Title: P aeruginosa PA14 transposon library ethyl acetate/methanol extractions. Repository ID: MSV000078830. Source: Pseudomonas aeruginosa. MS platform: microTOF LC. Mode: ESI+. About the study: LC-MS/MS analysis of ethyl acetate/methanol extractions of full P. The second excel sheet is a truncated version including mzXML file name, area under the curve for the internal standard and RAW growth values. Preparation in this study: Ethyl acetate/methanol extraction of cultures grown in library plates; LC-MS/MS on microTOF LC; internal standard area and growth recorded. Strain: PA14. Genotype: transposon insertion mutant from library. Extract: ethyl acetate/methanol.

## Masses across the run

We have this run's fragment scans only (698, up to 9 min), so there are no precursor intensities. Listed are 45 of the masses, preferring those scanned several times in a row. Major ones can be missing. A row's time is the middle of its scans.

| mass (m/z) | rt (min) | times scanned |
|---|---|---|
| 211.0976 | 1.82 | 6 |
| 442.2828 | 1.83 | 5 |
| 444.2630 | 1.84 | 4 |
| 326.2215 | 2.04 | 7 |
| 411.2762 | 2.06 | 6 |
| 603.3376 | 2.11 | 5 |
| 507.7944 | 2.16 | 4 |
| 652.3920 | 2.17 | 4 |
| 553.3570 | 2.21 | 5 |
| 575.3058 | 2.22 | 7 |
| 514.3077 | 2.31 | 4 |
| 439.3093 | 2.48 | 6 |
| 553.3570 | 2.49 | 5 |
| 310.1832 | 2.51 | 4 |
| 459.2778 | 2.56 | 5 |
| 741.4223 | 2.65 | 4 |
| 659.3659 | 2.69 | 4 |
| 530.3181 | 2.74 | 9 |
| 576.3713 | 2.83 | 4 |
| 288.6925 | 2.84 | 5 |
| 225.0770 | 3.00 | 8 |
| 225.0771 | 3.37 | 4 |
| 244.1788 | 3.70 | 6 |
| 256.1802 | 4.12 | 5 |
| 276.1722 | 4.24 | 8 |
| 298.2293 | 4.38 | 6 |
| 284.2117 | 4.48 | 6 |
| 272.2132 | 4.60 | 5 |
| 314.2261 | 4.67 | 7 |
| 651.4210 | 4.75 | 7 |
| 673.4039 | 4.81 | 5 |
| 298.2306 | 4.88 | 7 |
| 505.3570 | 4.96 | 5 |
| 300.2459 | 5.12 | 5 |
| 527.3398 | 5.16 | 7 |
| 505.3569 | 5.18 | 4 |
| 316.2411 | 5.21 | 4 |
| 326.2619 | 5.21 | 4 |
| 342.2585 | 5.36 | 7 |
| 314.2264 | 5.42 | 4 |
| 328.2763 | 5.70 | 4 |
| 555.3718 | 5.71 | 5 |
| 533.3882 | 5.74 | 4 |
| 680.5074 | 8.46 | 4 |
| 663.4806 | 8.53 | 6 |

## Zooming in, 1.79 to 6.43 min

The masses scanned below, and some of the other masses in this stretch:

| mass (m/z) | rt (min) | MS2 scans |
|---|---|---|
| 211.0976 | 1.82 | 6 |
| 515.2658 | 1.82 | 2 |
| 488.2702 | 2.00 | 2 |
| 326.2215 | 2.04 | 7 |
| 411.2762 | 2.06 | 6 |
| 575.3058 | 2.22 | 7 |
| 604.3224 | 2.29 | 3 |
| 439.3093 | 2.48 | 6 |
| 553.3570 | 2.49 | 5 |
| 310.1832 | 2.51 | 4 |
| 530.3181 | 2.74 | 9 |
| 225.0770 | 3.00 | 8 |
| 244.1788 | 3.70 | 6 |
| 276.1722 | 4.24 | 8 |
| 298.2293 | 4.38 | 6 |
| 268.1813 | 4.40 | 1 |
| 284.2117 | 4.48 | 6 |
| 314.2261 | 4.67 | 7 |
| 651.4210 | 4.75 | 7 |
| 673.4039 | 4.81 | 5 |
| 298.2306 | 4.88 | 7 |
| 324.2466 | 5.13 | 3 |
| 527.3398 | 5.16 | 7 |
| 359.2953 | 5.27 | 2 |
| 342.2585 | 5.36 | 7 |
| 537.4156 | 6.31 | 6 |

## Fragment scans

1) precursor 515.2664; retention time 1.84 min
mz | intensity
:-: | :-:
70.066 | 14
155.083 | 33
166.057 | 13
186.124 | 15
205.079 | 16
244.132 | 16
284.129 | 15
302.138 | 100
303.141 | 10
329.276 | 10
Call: Ion formula probably C27H39N4O4S+. This scan alone may not settle the call.
Peak formulas, by exact mass:
70.066 = C4H8N+
155.083 = C7H11N2O2+
186.124 = C8H16N3O2+
205.079 = C11H13N2S+
302.138 = C17H20NO4+
Structure candidates for C27H38N4O4S [M+H]+, most likely first:
Cc1ncsc1-c1ccc(CNC(=O)C2CCCN2C(=O)C(NC(=O)OC(C)(C)C)C(C)(C)C)cc1 (0.20)
none of these (0.80)

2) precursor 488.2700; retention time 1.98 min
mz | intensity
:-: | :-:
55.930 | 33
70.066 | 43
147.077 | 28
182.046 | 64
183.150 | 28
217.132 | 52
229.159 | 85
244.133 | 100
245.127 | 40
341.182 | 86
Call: Ion formula probably C21H38N5O8+. This spectrum alone may not be enough to confirm it.
Peak formulas, by exact mass:
70.066 = C4H8N+
147.077 = C5H11N2O3+
183.150 = C10H19N2O+
229.159 = C16H21O+
244.133 = C15H18NO2+

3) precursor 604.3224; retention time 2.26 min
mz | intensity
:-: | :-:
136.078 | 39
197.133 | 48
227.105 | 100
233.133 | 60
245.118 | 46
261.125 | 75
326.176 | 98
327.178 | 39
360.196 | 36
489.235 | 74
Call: Ion formula probably C29H43N6O8+. The selected precursor is its M+1 isotope peak.

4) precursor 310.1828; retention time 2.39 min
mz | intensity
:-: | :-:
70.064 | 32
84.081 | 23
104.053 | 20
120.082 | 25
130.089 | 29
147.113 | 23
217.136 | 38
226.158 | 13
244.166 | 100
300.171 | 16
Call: Ion formula probably C20H24NO2+. This spectrum alone may not be enough to confirm it. Some main peaks are unassigned, so the spectrum may be mixed.

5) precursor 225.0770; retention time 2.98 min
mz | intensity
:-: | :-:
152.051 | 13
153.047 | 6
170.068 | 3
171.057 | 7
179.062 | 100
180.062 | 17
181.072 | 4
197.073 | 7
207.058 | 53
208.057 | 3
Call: Ion formula probably C12H9N4O+. Some main peaks are unassigned, so the spectrum may be mixed.

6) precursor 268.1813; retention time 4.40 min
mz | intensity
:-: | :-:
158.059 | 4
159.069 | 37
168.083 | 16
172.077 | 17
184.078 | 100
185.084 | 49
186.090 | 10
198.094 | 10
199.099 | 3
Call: Likely calcium adduct ion: CaC13H28N2O+.

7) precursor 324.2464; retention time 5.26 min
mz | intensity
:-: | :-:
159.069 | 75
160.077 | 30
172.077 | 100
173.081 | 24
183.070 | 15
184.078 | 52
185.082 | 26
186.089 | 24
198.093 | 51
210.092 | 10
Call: Likely calcium adduct ion: CaC17H36N2O+.

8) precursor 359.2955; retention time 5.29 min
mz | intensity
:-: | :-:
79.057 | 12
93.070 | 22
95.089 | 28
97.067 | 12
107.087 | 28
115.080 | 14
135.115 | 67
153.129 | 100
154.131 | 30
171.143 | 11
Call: Ion formula probably C24H39O2+.
Peak formulas, by exact mass:
93.070 = C7H9+
107.087 = C8H11+
135.115 = C10H15+
153.129 = C10H17O+

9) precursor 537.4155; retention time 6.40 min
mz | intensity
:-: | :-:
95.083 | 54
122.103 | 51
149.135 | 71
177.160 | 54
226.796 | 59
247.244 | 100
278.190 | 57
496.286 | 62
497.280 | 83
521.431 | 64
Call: Ion formula probably C32H57O6+.

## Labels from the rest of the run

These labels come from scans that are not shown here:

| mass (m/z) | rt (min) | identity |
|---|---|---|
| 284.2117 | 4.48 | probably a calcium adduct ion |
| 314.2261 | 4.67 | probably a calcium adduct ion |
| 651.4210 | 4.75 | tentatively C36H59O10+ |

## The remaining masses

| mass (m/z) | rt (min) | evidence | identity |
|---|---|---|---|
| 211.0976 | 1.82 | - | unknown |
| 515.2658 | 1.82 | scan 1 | tentatively C27H39N4O4S+ |
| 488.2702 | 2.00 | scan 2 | tentatively C21H38N5O8+ |
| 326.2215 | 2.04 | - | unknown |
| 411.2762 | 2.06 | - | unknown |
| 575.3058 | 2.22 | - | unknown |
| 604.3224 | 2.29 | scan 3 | perhaps an isotope peak of C29H43N6O8+ |
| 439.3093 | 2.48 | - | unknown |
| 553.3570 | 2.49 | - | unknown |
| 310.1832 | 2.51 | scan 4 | tentatively C20H24NO2+ (the spectrum may be mixed) |
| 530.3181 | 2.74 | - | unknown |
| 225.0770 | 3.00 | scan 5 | tentatively C12H9N4O+ (the spectrum may be mixed) |
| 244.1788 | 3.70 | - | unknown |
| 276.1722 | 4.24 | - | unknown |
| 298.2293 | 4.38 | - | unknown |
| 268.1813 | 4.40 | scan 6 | probably a calcium adduct ion |
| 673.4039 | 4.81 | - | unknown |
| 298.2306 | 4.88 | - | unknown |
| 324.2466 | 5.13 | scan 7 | probably a calcium adduct ion |
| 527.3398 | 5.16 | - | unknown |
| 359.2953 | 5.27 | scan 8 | tentatively C24H39O2+ |
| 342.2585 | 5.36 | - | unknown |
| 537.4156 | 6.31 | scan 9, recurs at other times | tentatively C32H57O6+ (perhaps background, or a peak's tail) |